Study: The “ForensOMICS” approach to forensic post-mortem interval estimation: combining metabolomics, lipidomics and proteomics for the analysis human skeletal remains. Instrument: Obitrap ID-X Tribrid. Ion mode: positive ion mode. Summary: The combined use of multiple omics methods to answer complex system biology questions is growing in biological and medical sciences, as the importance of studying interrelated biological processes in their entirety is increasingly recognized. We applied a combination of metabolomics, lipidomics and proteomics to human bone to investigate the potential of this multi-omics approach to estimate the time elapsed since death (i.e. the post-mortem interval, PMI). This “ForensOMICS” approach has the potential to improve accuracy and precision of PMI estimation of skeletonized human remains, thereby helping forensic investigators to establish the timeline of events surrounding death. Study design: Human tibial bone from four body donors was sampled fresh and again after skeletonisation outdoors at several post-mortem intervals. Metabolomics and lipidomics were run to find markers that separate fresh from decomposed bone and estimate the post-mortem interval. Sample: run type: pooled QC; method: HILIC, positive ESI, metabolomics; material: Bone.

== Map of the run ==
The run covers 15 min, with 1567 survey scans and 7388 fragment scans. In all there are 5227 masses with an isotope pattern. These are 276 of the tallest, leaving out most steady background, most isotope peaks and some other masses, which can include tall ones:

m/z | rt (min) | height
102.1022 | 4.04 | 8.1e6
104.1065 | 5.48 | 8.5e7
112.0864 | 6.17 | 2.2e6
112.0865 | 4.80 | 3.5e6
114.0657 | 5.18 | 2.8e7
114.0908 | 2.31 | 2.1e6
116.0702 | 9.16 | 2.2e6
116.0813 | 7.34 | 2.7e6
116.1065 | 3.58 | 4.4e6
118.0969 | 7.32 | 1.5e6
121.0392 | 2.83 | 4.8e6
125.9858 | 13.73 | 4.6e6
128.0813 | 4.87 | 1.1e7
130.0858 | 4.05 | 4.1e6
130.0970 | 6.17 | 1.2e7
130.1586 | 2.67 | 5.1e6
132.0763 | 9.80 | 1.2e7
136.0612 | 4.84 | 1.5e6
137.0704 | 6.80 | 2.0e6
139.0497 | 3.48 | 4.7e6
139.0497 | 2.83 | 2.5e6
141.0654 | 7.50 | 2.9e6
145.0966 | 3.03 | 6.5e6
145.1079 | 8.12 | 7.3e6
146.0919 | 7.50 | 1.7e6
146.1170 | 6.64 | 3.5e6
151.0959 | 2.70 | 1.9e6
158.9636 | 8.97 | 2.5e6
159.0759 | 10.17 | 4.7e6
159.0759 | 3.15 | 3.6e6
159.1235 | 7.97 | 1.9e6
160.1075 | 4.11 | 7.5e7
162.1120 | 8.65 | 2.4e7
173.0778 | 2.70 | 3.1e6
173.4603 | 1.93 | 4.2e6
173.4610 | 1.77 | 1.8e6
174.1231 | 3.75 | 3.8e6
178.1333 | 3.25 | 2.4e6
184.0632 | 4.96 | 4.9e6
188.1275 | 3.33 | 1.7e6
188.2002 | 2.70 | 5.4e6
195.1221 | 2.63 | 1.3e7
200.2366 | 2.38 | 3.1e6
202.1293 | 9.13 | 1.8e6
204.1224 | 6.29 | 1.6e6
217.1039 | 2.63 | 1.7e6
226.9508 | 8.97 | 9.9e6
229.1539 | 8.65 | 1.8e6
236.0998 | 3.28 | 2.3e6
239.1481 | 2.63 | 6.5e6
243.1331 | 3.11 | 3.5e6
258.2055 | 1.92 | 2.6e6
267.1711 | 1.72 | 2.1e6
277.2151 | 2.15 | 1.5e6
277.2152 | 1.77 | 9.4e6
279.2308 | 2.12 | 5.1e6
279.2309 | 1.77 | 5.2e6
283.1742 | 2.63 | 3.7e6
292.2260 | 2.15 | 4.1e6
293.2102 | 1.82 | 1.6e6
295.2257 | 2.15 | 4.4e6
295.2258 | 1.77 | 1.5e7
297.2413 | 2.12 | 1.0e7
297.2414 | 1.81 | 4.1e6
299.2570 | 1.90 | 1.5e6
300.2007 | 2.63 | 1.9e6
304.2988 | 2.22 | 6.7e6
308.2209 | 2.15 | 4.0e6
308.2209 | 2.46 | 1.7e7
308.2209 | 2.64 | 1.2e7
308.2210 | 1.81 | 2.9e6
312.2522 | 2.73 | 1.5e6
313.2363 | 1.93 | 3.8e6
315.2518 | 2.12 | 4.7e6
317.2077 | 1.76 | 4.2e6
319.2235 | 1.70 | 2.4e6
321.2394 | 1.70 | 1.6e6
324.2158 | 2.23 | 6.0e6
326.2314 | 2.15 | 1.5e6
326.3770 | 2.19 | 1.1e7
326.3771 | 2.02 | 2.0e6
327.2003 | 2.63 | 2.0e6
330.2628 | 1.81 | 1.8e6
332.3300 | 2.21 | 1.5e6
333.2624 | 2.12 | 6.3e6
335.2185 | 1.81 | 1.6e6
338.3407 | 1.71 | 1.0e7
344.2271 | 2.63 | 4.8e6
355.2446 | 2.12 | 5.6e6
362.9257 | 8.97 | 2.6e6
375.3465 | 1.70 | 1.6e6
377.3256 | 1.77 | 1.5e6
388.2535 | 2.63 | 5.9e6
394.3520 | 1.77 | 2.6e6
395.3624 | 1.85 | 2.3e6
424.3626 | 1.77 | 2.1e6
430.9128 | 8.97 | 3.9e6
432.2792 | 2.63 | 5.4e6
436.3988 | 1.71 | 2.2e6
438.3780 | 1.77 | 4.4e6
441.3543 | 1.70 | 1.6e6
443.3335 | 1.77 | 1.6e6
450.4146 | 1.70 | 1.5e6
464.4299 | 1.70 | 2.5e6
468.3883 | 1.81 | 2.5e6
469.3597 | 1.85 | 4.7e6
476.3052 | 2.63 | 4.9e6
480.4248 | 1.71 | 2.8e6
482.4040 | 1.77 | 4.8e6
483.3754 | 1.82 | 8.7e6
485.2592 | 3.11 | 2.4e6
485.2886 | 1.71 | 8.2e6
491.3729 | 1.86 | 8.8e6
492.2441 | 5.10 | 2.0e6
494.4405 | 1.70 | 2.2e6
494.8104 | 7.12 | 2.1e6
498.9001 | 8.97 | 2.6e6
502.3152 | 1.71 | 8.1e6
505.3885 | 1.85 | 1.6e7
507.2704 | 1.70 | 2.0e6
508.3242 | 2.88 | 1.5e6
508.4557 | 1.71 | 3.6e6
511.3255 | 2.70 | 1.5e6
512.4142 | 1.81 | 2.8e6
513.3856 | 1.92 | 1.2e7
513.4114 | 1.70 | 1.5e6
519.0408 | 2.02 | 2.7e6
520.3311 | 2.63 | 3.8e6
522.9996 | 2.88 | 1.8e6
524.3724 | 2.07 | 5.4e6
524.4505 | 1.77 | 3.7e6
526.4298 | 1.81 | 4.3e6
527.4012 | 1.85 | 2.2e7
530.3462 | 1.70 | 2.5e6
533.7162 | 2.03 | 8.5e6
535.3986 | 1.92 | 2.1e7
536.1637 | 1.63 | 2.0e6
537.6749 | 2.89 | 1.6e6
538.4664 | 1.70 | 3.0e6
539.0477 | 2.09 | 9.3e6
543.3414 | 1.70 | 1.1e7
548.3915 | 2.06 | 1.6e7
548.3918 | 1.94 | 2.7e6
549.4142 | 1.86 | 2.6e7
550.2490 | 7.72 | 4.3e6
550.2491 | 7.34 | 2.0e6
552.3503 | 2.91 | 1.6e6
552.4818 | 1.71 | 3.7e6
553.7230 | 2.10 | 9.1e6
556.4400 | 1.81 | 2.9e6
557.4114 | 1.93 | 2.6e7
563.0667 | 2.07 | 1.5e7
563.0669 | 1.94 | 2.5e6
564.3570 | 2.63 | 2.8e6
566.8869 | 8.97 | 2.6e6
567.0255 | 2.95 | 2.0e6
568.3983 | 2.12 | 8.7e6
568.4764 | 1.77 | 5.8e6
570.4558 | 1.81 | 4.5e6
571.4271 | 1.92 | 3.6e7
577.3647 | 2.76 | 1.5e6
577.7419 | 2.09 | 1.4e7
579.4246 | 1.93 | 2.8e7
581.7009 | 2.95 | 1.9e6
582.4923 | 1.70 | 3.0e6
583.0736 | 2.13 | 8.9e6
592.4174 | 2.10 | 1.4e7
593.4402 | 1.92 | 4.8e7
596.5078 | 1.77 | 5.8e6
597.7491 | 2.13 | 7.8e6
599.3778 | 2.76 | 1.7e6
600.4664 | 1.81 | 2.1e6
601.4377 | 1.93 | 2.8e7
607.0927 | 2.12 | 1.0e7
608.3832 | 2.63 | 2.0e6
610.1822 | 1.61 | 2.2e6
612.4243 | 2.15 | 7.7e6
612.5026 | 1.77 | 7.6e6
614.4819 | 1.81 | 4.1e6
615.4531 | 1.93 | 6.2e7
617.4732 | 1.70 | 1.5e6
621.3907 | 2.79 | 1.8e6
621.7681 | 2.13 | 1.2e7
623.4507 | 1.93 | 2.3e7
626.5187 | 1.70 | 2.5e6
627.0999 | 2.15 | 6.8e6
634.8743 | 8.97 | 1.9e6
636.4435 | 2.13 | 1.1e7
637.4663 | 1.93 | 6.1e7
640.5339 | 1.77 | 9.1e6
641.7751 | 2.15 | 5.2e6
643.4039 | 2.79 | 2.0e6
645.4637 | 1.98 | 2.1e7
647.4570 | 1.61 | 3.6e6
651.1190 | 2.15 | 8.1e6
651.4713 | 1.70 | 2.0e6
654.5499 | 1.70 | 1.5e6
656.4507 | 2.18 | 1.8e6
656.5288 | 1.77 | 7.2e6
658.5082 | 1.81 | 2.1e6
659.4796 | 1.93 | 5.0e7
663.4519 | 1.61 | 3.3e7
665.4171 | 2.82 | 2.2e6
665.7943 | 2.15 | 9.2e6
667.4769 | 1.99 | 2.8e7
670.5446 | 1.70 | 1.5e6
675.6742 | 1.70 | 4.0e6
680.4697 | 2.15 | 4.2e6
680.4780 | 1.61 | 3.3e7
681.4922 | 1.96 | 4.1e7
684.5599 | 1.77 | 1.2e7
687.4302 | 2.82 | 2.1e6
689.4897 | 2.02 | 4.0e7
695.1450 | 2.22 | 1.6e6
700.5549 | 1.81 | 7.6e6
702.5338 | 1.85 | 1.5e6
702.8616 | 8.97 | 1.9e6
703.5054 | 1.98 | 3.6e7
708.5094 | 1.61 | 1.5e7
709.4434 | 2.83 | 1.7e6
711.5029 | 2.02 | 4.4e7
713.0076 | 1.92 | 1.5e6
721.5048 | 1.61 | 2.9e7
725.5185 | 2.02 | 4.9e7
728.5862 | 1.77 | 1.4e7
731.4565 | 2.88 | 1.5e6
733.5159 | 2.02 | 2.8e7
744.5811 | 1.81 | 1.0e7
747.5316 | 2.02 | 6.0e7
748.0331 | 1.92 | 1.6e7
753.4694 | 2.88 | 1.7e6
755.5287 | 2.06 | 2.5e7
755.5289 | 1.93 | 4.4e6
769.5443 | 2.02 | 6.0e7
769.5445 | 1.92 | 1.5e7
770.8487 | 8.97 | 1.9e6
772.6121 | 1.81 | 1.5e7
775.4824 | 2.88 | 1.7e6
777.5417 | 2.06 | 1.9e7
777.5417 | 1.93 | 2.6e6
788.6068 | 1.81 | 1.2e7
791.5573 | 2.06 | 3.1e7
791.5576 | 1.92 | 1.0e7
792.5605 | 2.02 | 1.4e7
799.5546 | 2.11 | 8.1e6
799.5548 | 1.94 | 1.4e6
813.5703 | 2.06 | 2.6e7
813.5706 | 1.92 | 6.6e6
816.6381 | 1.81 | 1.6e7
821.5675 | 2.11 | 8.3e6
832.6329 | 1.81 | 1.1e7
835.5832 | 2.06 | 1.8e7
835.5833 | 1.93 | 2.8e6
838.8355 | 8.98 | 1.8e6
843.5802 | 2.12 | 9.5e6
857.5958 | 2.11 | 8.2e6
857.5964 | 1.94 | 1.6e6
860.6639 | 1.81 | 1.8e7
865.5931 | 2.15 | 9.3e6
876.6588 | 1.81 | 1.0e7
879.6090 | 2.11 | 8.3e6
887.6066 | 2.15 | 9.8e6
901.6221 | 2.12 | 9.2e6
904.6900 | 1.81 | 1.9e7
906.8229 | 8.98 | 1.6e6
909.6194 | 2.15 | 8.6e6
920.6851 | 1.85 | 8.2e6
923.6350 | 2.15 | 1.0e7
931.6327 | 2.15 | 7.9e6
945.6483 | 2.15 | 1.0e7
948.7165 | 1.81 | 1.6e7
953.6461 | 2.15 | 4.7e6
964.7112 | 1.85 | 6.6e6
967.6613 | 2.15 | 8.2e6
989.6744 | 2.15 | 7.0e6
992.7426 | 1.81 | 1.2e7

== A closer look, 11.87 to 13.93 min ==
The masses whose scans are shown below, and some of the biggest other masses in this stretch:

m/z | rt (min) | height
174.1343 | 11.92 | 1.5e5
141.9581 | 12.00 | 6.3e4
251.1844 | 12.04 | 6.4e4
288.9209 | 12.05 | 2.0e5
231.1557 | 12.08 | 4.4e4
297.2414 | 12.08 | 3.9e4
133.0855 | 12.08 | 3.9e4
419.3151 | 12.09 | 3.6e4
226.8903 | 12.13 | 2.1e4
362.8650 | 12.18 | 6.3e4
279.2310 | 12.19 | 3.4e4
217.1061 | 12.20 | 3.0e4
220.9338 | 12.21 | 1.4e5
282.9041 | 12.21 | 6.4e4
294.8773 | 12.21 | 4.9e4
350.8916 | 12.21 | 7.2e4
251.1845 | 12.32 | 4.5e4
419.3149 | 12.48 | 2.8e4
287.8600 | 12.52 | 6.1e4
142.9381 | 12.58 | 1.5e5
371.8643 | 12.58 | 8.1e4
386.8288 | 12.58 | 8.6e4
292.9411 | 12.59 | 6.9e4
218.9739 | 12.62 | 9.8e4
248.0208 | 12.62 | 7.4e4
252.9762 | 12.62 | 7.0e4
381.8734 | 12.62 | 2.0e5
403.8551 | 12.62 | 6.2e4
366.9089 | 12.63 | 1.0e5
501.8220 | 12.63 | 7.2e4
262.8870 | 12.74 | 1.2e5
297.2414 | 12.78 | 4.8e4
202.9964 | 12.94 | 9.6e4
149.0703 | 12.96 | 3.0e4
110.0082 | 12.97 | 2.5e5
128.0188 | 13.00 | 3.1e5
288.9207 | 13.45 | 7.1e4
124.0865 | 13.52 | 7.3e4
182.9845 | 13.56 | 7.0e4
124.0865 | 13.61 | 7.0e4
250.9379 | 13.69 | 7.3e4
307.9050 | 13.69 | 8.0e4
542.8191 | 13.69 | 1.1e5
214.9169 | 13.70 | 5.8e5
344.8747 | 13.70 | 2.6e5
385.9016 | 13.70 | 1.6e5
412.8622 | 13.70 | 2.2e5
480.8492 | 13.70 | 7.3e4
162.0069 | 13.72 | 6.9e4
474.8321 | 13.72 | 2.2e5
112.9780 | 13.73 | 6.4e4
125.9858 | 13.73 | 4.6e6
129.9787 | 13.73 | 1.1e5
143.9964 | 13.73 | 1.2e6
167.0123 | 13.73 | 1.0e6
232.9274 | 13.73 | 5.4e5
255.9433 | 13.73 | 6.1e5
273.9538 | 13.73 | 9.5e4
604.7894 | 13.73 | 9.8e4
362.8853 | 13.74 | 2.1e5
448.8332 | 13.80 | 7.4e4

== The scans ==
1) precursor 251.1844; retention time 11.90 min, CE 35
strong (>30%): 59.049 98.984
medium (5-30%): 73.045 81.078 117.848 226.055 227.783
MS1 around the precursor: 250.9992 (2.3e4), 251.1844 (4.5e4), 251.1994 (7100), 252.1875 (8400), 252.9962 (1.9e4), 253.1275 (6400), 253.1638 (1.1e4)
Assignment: Composition C12H27O5+; not identified further. A better scan would help confirm this. Some main peaks are unassigned, so the spectrum may be mixed.

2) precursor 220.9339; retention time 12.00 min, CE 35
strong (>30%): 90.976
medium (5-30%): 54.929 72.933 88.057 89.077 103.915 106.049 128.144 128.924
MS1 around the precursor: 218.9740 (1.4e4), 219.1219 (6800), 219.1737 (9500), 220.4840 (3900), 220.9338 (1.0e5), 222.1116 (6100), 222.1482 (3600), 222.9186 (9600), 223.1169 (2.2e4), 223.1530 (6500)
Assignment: Likely inorganic or metal-containing ion. Estimated probability 0.65.

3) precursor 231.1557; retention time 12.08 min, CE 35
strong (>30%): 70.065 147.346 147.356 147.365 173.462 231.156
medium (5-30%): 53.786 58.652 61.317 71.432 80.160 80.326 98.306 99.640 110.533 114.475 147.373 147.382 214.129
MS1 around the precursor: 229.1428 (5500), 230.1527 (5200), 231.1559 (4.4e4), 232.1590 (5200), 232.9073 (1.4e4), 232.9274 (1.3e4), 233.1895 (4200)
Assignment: Best ion formula, uncertain: C8H19N6O2+. Some main peaks are unassigned, so the spectrum may be mixed.

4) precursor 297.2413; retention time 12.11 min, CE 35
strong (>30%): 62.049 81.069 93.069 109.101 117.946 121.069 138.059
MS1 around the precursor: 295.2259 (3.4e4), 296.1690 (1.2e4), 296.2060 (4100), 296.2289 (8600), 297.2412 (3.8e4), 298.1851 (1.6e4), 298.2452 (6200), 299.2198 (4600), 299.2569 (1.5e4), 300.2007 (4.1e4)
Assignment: A weak lead: FA 18:2;O, C18H32O3, [M+H]+. Estimated probability 0.52.
Peak formulas, by exact mass: 81.069 C6H9+ | 93.069 C7H9+ | 109.101 C8H13+

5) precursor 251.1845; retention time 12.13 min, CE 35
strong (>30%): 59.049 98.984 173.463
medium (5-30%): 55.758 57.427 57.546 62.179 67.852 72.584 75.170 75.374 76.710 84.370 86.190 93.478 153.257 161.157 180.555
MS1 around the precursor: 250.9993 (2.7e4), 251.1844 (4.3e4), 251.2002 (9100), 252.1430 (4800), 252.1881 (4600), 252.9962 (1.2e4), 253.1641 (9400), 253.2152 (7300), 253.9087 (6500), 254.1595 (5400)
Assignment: Best ion formula, uncertain: C12H27O5+. Some main peaks are unassigned, so the spectrum may be mixed.

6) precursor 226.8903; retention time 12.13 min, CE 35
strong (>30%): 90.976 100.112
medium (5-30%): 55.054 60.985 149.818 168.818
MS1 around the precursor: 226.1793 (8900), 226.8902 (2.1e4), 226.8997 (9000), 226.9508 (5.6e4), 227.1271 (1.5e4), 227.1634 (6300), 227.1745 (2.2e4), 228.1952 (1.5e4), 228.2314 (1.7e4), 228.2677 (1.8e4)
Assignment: Likely inorganic or metal-containing ion. A better scan would help confirm this. Estimated probability 0.78. The spectrum may be mixed.

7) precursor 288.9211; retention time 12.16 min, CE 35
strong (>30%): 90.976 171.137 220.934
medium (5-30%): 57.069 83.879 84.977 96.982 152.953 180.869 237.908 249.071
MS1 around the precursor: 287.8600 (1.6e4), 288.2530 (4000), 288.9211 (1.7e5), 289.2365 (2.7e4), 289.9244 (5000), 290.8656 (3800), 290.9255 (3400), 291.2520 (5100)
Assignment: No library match. Formula: undetermined.

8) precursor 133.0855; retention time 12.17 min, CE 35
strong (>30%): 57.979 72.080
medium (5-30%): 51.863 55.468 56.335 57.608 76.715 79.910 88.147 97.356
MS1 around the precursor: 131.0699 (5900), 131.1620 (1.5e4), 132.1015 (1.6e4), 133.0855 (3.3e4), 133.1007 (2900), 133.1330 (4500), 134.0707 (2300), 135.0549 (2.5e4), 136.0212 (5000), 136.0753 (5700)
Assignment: Ion C6H13O3+, likely [M+H]+ of C6H12O3; structure open. Some main peaks are unassigned, so the spectrum may be mixed.

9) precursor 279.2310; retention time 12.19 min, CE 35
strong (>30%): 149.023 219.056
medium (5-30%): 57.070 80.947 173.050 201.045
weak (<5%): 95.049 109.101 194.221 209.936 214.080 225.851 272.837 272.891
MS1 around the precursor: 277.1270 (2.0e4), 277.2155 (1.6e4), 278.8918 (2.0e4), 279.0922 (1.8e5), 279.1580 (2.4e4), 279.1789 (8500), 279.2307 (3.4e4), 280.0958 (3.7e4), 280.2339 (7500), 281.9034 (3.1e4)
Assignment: Best ion formula, uncertain: C18H31O2+. Another ion of the same compound would help confirm this. Some main peaks are unassigned, so the spectrum may be mixed. The spectrum may be mixed.

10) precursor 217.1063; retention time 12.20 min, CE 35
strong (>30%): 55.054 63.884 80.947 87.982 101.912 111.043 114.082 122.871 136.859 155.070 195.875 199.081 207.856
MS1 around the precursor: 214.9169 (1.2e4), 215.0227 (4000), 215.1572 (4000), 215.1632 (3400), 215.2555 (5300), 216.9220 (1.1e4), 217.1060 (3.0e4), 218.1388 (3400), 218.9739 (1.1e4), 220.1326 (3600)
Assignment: Best ion formula, uncertain: C10H17O5+. A better scan would help confirm this. Some main peaks are unassigned, so the spectrum may be mixed.

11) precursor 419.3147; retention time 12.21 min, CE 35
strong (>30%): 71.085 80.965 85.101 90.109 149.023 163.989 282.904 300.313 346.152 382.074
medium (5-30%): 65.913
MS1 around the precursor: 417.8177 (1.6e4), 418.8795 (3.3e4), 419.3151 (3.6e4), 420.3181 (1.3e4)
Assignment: Tentatively Maxacalcitol, C=C1C(=CC=C2CCCC3(C)C2CCC3C(C)OCCC(C)(C)O)CC(O)CC1O (C26H42O4, [M+H]+). Some main peaks are unassigned, so the spectrum may be mixed.

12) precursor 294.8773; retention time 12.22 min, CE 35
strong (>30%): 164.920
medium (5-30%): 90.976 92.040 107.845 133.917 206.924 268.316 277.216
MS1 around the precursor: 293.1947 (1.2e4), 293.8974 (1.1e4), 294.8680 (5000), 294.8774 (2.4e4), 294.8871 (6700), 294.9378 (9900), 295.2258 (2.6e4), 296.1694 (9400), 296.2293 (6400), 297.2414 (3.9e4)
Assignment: Likely inorganic or metal-containing ion. A better scan would help confirm this. Estimated probability 0.78. The spectrum may be mixed.

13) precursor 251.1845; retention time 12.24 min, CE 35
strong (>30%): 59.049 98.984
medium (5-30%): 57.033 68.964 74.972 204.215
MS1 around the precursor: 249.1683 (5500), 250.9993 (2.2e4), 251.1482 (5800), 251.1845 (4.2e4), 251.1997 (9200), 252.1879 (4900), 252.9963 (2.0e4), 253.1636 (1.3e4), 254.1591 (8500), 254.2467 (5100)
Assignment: Ion C12H27O5+, likely [M+H]+ of C12H26O5; structure open. Estimated probability 0.92. Class: Organooxygen compounds.
Ranked candidates for C12H26O5 [M+H]+: Tetrapropylene glycol, CC(O)COC(C)COC(C)COC(C)CO 0.46 | 3-[3-[3-(3-hydroxypropoxy)propoxy]propoxy]propan-1-ol, OCCCOCCCOCCCOCCCO 0.10 | CC(O)COCC(C)OC(C)COCC(C)O 0.06 | CC(O)COC(C)COCC(C)OCC(C)O 0.06 | 1-[2-[2-(2-hydroxypropoxy)propoxy]propoxy]propan-2-ol, CC(O)COCC(C)OCC(C)OCC(C)O 0.06 | none of these 0.26
Peak formulas, by exact mass: 57.033 C3H5O+ | 59.049 C3H7O+

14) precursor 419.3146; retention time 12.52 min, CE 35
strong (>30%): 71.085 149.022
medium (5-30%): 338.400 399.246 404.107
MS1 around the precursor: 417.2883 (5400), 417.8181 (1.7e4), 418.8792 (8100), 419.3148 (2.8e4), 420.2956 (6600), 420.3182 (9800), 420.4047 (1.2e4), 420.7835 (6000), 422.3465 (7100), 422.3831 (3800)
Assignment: Composition C26H43O4+; not identified further. Estimated probability 0.92.
Peak formulas, by exact mass: 71.085 C5H11+ | 149.022 C8H5O3+

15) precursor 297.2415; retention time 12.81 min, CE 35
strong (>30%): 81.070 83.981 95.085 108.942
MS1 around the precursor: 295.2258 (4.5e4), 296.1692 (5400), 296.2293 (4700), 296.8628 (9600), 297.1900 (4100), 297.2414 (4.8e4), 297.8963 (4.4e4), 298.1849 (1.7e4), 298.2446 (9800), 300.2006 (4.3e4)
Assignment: Composition C18H33O3+; not identified further. Estimated probability 0.94.
Peak formulas, by exact mass: 81.070 C6H9+ | 95.085 C7H11+

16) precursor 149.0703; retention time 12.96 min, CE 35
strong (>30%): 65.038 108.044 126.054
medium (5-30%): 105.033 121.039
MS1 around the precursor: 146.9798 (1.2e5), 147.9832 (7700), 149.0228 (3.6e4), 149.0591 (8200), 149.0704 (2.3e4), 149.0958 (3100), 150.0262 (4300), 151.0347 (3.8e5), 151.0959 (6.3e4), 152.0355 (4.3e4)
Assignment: Composition C8H9N2O+; not identified further. Estimated probability 0.93.
Peak formulas, by exact mass: 65.038 C5H5+ | 105.033 C7H5O+ | 108.044 C6H6NO+ | 121.039 C6H5N2O+

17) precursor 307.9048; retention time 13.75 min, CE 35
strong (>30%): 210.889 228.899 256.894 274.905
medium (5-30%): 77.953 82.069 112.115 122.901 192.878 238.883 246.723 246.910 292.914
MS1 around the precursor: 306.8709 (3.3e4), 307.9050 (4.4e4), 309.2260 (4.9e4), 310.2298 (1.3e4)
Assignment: Likely inorganic or metal-containing ion. Estimated probability 0.80.

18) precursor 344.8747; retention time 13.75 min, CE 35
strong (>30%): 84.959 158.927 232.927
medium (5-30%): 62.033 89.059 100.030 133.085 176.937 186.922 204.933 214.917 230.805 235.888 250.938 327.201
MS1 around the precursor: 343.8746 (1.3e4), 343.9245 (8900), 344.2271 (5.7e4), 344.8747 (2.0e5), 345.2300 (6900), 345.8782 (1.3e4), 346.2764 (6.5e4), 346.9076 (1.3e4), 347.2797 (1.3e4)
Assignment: Likely inorganic or metal-containing ion. Estimated probability 0.80.

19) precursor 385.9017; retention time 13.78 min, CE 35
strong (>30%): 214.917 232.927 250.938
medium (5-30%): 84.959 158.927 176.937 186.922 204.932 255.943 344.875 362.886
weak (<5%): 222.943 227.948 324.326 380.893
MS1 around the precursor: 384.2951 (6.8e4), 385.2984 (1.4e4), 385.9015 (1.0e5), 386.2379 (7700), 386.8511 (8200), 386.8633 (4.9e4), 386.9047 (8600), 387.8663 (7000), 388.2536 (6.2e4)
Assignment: Likely inorganic or metal-containing ion. Estimated probability 0.80.

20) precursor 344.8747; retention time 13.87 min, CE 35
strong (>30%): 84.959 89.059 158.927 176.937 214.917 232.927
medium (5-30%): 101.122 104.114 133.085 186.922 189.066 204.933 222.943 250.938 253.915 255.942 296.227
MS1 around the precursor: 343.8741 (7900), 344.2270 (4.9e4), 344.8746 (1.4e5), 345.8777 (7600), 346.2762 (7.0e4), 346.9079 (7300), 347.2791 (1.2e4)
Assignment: Likely inorganic or metal-containing ion. Estimated probability 0.80.

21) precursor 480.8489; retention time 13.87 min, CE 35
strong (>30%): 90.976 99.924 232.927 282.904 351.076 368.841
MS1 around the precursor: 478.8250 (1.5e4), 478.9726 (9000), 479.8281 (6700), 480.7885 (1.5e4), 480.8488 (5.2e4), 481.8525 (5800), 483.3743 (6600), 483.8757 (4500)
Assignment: Likely inorganic or metal-containing ion. Estimated probability 0.65.

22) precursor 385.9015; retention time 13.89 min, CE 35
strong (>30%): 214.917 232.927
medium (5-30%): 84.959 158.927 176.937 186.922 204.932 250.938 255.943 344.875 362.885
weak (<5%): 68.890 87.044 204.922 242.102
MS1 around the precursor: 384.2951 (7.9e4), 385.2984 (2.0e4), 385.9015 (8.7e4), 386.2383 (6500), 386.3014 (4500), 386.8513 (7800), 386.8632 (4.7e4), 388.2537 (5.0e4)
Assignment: Likely inorganic or metal-containing ion. Estimated probability 0.80.

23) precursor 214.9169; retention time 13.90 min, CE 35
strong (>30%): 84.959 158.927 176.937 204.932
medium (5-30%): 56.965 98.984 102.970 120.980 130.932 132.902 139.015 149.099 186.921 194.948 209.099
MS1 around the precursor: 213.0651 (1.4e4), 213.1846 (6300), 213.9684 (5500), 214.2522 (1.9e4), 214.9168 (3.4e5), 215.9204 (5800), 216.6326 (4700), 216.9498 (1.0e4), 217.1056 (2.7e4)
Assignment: Likely inorganic or metal-containing ion. Estimated probability 0.80.

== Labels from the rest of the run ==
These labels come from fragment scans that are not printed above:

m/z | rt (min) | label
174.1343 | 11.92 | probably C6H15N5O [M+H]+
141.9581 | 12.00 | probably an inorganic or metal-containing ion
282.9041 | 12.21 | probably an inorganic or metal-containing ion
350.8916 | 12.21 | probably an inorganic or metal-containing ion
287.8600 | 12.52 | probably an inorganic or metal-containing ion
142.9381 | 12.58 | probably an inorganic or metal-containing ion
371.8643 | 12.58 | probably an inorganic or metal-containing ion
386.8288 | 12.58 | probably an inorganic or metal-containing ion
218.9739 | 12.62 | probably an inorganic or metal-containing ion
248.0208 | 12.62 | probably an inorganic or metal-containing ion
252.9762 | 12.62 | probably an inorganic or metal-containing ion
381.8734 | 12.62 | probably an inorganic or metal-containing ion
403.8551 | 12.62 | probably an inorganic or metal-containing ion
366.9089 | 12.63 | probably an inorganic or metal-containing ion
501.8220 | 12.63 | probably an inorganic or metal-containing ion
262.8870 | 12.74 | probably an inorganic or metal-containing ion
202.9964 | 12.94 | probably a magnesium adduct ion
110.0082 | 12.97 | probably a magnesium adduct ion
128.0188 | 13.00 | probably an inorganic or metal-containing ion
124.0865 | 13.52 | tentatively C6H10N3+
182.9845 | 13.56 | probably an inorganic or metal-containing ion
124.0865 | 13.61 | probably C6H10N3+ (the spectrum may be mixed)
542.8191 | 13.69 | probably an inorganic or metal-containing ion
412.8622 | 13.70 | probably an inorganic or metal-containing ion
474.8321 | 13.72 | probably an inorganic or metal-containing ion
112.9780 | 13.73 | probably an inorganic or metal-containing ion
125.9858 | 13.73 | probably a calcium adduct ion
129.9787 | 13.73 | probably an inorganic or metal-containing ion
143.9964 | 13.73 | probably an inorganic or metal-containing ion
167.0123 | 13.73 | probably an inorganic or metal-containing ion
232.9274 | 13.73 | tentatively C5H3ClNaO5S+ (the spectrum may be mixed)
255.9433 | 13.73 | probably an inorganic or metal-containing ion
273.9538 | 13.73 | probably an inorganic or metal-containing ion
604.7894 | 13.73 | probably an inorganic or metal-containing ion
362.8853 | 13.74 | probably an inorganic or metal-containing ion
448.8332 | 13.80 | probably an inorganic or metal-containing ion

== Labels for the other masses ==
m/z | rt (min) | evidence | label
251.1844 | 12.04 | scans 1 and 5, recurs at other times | probably C12H27O5+ (the spectrum may be mixed) (perhaps background, or a peak's tail)
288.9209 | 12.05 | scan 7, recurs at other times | not assigned (perhaps background, or a peak's tail)
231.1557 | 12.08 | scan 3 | tentatively C8H19N6O2+ (the spectrum may be mixed)
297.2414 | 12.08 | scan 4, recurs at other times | tentatively FA 18:2;O, C18H32O3 [M+H]+ (perhaps background, or a peak's tail)
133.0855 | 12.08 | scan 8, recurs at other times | probably C6H12O3 [M+H]+ (the spectrum may be mixed) (perhaps background, or a peak's tail)
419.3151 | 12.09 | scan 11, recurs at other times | tentatively Maxacalcitol, C26H42O4 [M+H]+ (the spectrum may be mixed) (perhaps background, or a peak's tail)
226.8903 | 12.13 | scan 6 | probably an inorganic or metal-containing ion
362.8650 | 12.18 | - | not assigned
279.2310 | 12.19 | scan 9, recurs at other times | tentatively C18H31O2+ (the spectrum may be mixed) (perhaps background, or a peak's tail)
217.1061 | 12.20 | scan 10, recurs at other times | tentatively C10H17O5+ (the spectrum may be mixed) (perhaps background, or a peak's tail)
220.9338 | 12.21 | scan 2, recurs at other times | probably an inorganic or metal-containing ion (perhaps background, or a peak's tail)
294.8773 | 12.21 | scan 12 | probably an inorganic or metal-containing ion
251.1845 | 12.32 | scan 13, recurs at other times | probably C12H26O5 [M+H]+ (perhaps background, or a peak's tail)
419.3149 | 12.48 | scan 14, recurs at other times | C26H43O4+ (perhaps background, or a peak's tail)
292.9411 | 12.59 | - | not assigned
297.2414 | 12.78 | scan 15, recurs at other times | C18H33O3+ (perhaps background, or a peak's tail)
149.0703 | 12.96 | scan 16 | C8H9N2O+
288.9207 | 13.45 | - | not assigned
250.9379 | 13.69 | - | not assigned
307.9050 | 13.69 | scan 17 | probably an inorganic or metal-containing ion
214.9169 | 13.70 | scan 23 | probably an inorganic or metal-containing ion
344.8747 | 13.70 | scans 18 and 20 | probably an inorganic or metal-containing ion
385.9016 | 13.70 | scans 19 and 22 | probably an inorganic or metal-containing ion
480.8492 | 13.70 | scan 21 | probably an inorganic or metal-containing ion
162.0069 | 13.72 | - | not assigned